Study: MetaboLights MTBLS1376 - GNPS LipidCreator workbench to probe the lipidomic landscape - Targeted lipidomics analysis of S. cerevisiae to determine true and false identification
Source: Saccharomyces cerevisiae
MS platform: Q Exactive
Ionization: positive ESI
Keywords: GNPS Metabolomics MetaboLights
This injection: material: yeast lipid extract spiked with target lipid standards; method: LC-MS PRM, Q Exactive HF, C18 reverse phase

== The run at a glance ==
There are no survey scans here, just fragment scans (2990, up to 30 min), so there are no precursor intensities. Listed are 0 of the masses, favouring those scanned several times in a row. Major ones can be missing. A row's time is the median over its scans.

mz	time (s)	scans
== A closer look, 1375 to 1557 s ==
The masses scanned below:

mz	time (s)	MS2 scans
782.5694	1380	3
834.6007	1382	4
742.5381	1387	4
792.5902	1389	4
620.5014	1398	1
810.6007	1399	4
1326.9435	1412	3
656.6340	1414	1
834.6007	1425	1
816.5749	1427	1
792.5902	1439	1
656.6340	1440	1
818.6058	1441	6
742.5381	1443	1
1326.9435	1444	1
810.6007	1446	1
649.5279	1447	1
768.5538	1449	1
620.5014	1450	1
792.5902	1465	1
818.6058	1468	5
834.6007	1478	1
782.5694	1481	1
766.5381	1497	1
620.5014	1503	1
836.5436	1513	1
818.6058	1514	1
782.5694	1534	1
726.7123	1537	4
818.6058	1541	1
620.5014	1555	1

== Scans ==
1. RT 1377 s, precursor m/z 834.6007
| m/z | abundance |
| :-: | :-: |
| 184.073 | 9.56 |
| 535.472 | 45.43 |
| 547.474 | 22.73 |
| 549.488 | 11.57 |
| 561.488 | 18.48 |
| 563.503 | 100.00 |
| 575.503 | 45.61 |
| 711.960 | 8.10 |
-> Tentative composition C48H85NO8P+. Estimated probability 0.59.
Peak formulas, by exact mass: 184.073 C5H15NO4P+; 535.472 C34H63O4+; 547.474 C35H63O4+; 549.488 C35H65O4+; 561.488 C36H65O4+; 563.503 C36H67O4+; 575.503 C37H67O4+

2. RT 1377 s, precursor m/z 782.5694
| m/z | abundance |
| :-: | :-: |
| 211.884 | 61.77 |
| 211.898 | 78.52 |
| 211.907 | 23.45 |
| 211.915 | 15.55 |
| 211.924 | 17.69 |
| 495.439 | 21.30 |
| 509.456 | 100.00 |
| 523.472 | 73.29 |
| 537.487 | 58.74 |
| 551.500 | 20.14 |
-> Tentatively the lipid PC 36:4 (C44H80NO8P, [M+H]+). A better scan would help confirm this. Estimated probability 0.69.
Peak formulas, by exact mass: 509.456 C32H61O4+; 523.472 C33H63O4+; 537.487 C34H65O4+

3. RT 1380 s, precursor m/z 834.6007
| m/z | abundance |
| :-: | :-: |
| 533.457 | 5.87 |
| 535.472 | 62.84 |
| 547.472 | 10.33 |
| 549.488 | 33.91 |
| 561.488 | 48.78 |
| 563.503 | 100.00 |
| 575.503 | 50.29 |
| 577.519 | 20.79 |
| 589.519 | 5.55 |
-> Tentative composition C48H85NO8P+. Estimated probability 0.59.
Peak formulas, by exact mass: 533.457 C34H61O4+; 535.472 C34H63O4+; 547.472 C35H63O4+; 549.488 C35H65O4+; 561.488 C36H65O4+; 563.503 C36H67O4+; 575.503 C37H67O4+; 577.519 C37H69O4+; 589.519 C38H69O4+

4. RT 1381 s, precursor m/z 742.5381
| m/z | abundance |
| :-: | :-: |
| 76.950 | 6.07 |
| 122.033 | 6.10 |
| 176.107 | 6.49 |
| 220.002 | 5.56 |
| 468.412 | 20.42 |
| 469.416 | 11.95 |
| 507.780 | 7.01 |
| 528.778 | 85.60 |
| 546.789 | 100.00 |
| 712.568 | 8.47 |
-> Tentative composition C41H77NO8P+. The call may need more than this one scan. Some main peaks are unassigned, so the spectrum may be mixed.

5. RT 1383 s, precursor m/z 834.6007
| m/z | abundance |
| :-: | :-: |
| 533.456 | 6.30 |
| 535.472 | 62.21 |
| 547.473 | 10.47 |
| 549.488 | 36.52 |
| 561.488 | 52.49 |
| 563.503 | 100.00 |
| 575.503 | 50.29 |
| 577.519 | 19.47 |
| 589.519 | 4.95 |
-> Tentative composition C48H85NO8P+. Estimated probability 0.59.
Peak formulas, by exact mass: 533.456 C34H61O4+; 535.472 C34H63O4+; 547.473 C35H63O4+; 549.488 C35H65O4+; 561.488 C36H65O4+; 563.503 C36H67O4+; 575.503 C37H67O4+; 577.519 C37H69O4+; 589.519 C38H69O4+

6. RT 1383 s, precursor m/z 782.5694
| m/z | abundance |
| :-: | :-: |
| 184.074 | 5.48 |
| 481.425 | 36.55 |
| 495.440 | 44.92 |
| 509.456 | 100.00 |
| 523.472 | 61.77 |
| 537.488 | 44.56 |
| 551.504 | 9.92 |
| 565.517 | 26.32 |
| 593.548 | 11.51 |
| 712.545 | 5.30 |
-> Tentative composition C44H81NO8P+. A better scan would help confirm this. Estimated probability 0.73.
Peak formulas, by exact mass: 184.074 C5H15NO4P+; 481.425 C30H57O4+; 495.440 C31H59O4+; 509.456 C32H61O4+; 523.472 C33H63O4+; 537.488 C34H65O4+; 551.504 C35H67O4+

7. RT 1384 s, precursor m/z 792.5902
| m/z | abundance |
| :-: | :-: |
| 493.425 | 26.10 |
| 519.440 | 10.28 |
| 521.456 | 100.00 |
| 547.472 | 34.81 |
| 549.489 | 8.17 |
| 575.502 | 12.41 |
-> Tentative composition C46H83NO7P+. This ion alone may not settle the call. Estimated probability 0.78.
Peak formulas, by exact mass: 493.425 C31H57O4+; 519.440 C33H59O4+; 521.456 C33H61O4+; 547.472 C35H63O4+; 549.489 C35H65O4+

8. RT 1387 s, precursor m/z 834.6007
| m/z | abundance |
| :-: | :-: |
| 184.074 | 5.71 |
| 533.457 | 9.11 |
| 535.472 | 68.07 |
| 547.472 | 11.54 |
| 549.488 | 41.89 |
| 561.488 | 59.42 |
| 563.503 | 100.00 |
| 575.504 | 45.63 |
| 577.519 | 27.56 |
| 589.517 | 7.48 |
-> Tentative composition C48H85NO8P+. Estimated probability 0.59.
Peak formulas, by exact mass: 184.074 C5H15NO4P+; 533.457 C34H61O4+; 535.472 C34H63O4+; 547.472 C35H63O4+; 549.488 C35H65O4+; 561.488 C36H65O4+; 563.503 C36H67O4+; 575.504 C37H67O4+; 577.519 C37H69O4+

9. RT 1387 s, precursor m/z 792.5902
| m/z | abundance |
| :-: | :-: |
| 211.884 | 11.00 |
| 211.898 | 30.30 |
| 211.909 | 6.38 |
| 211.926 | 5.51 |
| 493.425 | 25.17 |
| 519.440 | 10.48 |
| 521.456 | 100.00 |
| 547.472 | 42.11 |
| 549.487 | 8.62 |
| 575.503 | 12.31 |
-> Tentative composition C46H83NO7P+. The call may need more than this one scan. Estimated probability 0.69.
Peak formulas, by exact mass: 493.425 C31H57O4+; 521.456 C33H61O4+; 547.472 C35H63O4+; 549.487 C35H65O4+; 575.503 C37H67O4+

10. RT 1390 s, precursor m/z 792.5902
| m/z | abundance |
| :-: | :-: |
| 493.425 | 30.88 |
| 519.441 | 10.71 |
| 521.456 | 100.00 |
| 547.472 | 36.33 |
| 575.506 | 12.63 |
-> Tentative composition C46H83NO7P+. This ion alone may not settle the call. Estimated probability 0.68.
Peak formulas, by exact mass: 493.425 C31H57O4+; 519.441 C33H59O4+; 521.456 C33H61O4+; 547.472 C35H63O4+; 575.506 C40H65NO+•

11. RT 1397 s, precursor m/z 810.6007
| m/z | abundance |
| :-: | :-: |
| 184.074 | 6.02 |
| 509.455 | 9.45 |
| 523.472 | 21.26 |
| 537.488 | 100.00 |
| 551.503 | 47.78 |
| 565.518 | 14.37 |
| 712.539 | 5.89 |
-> Tentative composition C46H85NO8P+. Estimated probability 0.75.
Peak formulas, by exact mass: 184.074 C5H15NO4P+; 509.455 C32H61O4+; 523.472 C33H63O4+; 537.488 C34H65O4+; 551.503 C35H67O4+; 565.518 C36H69O4+

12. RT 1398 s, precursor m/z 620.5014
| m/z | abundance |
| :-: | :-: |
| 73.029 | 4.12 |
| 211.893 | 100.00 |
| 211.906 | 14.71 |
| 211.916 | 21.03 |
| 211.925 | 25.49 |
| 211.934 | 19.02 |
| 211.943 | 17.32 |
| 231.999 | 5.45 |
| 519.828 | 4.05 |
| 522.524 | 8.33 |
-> Tentative composition C34H71NO6P+. Some main peaks are unassigned, so the spectrum may be mixed.

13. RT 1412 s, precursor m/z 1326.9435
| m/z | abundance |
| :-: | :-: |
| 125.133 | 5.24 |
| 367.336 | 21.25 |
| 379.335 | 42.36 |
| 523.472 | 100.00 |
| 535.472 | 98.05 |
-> Tentative composition C70H138NO17P2+. Some main peaks are unassigned, so the spectrum may be mixed.

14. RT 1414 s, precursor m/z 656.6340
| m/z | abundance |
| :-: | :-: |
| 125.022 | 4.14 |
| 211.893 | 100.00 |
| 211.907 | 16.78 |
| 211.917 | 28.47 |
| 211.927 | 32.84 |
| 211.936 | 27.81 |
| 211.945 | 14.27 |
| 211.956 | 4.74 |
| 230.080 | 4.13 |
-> Likely inorganic or metal-containing ion. Estimated probability 0.80.

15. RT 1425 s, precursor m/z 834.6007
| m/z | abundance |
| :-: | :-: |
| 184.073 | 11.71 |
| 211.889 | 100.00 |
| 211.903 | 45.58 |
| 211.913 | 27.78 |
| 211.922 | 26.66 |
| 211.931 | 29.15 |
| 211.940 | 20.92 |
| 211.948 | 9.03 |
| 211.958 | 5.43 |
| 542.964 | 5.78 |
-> Tentative composition C48H85NO8P+. A better scan would help confirm this. Some main peaks are unassigned, so the spectrum may be mixed.

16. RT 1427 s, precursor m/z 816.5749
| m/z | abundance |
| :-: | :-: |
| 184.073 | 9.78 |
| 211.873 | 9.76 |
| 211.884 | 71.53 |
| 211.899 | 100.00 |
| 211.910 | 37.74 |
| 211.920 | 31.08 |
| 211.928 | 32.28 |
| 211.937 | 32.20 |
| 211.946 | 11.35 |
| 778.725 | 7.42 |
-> Tentative composition C44H83NO10P+. The call may need more than this one scan. Some main peaks are unassigned, so the spectrum may be mixed.

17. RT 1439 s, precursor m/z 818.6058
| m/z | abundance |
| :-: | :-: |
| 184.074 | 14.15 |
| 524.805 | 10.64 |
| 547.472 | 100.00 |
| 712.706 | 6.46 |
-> Probably PC O-40:7, C48H84NO7P, as [M+H]+. A better scan would help confirm this. Estimated probability 0.71.
Peak formulas, by exact mass: 184.074 C5H15NO4P+; 547.472 C35H63O4+

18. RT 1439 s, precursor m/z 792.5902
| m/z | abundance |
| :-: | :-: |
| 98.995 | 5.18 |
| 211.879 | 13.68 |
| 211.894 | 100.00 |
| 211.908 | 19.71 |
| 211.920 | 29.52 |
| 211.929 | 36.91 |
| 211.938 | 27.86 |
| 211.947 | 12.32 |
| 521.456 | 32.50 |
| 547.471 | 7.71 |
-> Tentative composition C46H83NO7P+. A better scan would help confirm this. Some main peaks are unassigned, so the spectrum may be mixed.

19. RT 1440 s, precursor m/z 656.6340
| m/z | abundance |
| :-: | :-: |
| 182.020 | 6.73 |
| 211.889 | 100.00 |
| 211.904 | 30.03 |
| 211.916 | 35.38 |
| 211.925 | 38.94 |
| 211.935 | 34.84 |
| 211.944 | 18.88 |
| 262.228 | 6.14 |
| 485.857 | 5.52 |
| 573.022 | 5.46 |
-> Likely inorganic or metal-containing ion. Estimated probability 0.80.

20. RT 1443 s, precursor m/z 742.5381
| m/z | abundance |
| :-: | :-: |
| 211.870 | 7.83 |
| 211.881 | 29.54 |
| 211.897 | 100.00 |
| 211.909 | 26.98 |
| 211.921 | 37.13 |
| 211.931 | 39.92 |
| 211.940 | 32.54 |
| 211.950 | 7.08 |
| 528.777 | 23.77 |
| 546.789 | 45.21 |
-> Tentative composition C41H77NO8P+. Some main peaks are unassigned, so the spectrum may be mixed.

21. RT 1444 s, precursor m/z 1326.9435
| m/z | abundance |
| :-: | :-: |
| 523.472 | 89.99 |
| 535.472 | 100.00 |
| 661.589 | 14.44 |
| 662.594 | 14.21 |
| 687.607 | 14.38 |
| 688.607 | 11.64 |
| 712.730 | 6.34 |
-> Tentative composition C70H138NO17P2+. Some main peaks are unassigned, so the spectrum may be mixed.

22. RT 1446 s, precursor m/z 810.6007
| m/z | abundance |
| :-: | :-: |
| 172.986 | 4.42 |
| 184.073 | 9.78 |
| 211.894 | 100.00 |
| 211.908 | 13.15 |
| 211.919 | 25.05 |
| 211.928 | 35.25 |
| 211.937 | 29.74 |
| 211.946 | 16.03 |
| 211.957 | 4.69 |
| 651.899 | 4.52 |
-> Ion formula C46H85NO8P+; adduct and structure open. Some main peaks are unassigned, so the spectrum may be mixed.

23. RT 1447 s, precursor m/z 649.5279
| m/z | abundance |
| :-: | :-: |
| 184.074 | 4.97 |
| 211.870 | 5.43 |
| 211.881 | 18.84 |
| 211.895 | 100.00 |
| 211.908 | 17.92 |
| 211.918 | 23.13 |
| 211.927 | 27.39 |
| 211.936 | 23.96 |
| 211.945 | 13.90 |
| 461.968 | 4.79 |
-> Tentative composition C35H74N2O6P+. Some main peaks are unassigned, so the spectrum may be mixed.

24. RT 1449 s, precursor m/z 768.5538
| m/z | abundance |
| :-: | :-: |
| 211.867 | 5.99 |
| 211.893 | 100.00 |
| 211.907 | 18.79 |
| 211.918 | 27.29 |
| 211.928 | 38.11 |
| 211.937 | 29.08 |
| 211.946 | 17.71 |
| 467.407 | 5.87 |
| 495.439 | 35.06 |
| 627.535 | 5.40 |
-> Tentative composition C43H79NO8P+. Some main peaks are unassigned, so the spectrum may be mixed.

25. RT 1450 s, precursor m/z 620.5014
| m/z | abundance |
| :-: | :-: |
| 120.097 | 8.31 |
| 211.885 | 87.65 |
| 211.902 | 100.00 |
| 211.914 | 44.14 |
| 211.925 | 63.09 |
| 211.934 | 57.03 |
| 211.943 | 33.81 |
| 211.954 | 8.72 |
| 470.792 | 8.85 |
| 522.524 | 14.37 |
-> Ion formula C34H71NO6P+; adduct and structure open. Some main peaks are unassigned, so the spectrum may be mixed.

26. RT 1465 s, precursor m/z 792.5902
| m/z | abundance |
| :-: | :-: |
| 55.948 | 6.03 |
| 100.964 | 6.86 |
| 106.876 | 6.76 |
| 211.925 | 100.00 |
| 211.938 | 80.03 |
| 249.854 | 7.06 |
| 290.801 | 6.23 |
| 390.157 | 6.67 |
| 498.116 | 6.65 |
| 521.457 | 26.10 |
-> Tentative composition C46H83NO7P+. Some main peaks are unassigned, so the spectrum may be mixed.

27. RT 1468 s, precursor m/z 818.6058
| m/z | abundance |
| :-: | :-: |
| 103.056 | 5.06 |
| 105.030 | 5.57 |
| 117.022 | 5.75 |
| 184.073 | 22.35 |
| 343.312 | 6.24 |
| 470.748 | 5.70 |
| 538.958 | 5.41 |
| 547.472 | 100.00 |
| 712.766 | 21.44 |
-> C48H85NO7P+; most likely C48H84NO7P as [M+H]+. No structure assigned. Estimated probability 0.72.
Peak formulas, by exact mass: 184.073 C5H15NO4P+; 547.472 C35H63O4+

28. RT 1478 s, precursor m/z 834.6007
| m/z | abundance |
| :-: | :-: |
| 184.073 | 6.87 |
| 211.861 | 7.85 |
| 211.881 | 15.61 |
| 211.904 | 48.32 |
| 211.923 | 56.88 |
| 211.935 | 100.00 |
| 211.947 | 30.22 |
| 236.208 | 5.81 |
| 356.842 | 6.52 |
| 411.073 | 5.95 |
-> Tentative composition C48H85NO8P+. The call may need more than this one scan. Some main peaks are unassigned, so the spectrum may be mixed.

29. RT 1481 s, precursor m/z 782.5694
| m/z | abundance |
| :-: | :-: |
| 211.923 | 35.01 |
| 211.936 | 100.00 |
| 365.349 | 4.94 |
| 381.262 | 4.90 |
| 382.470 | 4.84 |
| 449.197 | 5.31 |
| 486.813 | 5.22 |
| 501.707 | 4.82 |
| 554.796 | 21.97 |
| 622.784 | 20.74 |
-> Tentative composition C44H81NO8P+. Some main peaks are unassigned, so the spectrum may be mixed.

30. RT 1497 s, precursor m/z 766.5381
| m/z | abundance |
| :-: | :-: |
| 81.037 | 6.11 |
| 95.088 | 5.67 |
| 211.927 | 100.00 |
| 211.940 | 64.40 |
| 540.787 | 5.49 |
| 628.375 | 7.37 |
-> Tentative composition C43H77NO8P+. Some main peaks are unassigned, so the spectrum may be mixed.

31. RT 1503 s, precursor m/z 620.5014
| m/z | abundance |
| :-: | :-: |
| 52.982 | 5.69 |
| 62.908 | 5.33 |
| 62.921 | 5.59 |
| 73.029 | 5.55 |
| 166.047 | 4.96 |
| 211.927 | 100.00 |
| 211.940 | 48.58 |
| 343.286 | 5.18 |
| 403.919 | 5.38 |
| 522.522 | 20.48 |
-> Ion formula C34H71NO6P+; adduct and structure open. Some main peaks are unassigned, so the spectrum may be mixed.

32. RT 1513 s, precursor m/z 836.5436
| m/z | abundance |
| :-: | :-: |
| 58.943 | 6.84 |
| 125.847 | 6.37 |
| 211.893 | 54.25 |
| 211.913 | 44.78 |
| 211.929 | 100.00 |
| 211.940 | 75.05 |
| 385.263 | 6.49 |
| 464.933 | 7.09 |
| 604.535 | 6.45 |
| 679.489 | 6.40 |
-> Tentative composition C46H79NO10P+. The call may need more than this one scan. Some main peaks are unassigned, so the spectrum may be mixed.

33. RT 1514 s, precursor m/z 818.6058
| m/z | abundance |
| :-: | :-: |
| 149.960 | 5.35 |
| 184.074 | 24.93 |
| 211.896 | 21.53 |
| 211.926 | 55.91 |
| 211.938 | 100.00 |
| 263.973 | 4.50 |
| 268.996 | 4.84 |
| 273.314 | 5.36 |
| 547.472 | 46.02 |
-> Tentative composition C48H85NO7P+. Some main peaks are unassigned, so the spectrum may be mixed.

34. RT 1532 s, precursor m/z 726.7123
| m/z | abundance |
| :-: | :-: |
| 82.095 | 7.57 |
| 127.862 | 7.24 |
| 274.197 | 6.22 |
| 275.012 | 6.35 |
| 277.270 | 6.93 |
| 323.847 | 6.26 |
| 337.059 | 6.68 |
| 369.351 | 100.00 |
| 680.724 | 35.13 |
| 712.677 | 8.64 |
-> Lipid: CE 22:0 (C49H88O2, [M+NH4]+). The spectrum gives chain length, not branching or attachment site.
Peak formulas, by exact mass: 369.351 C27H45+

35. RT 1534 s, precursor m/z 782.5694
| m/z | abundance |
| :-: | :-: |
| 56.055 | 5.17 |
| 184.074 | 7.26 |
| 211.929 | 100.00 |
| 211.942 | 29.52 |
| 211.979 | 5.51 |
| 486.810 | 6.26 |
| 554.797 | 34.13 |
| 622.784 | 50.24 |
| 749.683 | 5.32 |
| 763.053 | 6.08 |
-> Tentative composition C44H81NO8P+. Some main peaks are unassigned, so the spectrum may be mixed.

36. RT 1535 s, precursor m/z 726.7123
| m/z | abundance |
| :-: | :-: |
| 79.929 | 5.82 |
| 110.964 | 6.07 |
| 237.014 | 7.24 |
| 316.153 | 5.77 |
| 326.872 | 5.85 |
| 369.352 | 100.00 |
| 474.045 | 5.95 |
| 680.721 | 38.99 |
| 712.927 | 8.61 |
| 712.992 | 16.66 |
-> [M+NH4]+ of CE 22:0, C49H88O2 (rule-based lipid annotation). Branching and the place of the chain on the backbone are not determined.
Peak formulas, by exact mass: 369.352 C27H45+

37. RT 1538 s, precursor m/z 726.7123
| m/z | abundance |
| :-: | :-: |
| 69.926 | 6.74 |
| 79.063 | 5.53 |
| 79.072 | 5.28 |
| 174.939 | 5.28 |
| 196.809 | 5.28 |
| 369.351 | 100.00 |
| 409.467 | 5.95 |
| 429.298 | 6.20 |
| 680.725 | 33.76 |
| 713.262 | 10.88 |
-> Lipid: CE 22:0 (C49H88O2, [M+NH4]+). Branching and the place of the chain on the backbone are not determined.
Peak formulas, by exact mass: 369.351 C27H45+

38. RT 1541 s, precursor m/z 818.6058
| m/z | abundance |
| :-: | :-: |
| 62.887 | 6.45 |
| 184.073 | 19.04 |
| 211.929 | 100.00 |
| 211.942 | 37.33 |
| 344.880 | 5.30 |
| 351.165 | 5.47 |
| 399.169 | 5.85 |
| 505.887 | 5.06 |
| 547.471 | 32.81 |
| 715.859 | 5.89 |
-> Tentative composition C48H85NO7P+. A better scan would help confirm this. Some main peaks are unassigned, so the spectrum may be mixed.

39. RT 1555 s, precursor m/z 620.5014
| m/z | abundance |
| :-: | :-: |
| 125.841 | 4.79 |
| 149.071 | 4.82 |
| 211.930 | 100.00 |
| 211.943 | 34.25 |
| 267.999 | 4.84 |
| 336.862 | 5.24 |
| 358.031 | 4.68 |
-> Likely inorganic or metal-containing ion. Estimated probability 0.80.

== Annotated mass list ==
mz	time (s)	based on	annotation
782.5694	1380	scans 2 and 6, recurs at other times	tentatively PC 36:4, C44H80NO8P [M+H]+ (perhaps background, or a peak's tail)
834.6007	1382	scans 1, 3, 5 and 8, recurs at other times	tentatively C48H85NO8P+ (perhaps background, or a peak's tail)
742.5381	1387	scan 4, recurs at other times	tentatively C41H77NO8P+ (the spectrum may be mixed) (perhaps background, or a peak's tail)
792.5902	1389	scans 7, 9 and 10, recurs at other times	tentatively C46H83NO7P+ (perhaps background, or a peak's tail)
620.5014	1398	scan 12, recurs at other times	tentatively C34H71NO6P+ (the spectrum may be mixed) (perhaps background, or a peak's tail)
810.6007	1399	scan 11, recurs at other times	tentatively C46H85NO8P+ (perhaps background, or a peak's tail)
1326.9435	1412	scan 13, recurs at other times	tentatively C70H138NO17P2+ (the spectrum may be mixed) (perhaps background, or a peak's tail)
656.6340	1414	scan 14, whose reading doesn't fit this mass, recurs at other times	not assigned (perhaps background, or a peak's tail)
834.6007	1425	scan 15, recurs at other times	tentatively C48H85NO8P+ (the spectrum may be mixed) (perhaps background, or a peak's tail)
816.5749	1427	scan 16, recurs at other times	tentatively C44H83NO10P+ (the spectrum may be mixed) (perhaps background, or a peak's tail)
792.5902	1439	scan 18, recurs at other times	tentatively C46H83NO7P+ (the spectrum may be mixed) (perhaps background, or a peak's tail)
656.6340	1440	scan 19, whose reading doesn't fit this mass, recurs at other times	not assigned (perhaps background, or a peak's tail)
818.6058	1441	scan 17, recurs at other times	likely PC O-40:7, C48H84NO7P [M+H]+ (perhaps background, or a peak's tail)
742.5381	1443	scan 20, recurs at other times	tentatively C41H77NO8P+ (the spectrum may be mixed) (perhaps background, or a peak's tail)
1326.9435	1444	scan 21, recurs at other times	tentatively C70H138NO17P2+ (the spectrum may be mixed) (perhaps background, or a peak's tail)
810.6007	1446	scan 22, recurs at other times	probably C46H85NO8P+ (the spectrum may be mixed) (perhaps background, or a peak's tail)
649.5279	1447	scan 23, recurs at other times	tentatively C35H74N2O6P+ (the spectrum may be mixed) (perhaps background, or a peak's tail)
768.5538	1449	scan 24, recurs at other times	tentatively C43H79NO8P+ (the spectrum may be mixed) (perhaps background, or a peak's tail)
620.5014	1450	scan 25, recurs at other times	probably C34H71NO6P+ (the spectrum may be mixed) (perhaps background, or a peak's tail)
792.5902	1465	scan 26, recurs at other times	tentatively C46H83NO7P+ (the spectrum may be mixed) (perhaps background, or a peak's tail)
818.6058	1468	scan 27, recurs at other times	probably C48H84NO7P [M+H]+ (perhaps background, or a peak's tail)
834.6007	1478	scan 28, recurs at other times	tentatively C48H85NO8P+ (the spectrum may be mixed) (perhaps background, or a peak's tail)
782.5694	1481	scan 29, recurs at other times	tentatively C44H81NO8P+ (the spectrum may be mixed) (perhaps background, or a peak's tail)
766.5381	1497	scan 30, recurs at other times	tentatively C43H77NO8P+ (the spectrum may be mixed) (perhaps background, or a peak's tail)
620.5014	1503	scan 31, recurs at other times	probably C34H71NO6P+ (the spectrum may be mixed) (perhaps background, or a peak's tail)
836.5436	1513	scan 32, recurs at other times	tentatively C46H79NO10P+ (the spectrum may be mixed) (perhaps background, or a peak's tail)
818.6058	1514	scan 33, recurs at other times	tentatively C48H85NO7P+ (the spectrum may be mixed) (perhaps background, or a peak's tail)
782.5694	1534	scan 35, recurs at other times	tentatively C44H81NO8P+ (the spectrum may be mixed) (perhaps background, or a peak's tail)
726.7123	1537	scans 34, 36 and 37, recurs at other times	CE 22:0, C49H88O2 [M+NH4]+ (perhaps background, or a peak's tail)
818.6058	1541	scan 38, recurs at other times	tentatively C48H85NO7P+ (the spectrum may be mixed) (perhaps background, or a peak's tail)
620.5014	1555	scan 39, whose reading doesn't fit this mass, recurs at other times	not assigned (perhaps background, or a peak's tail)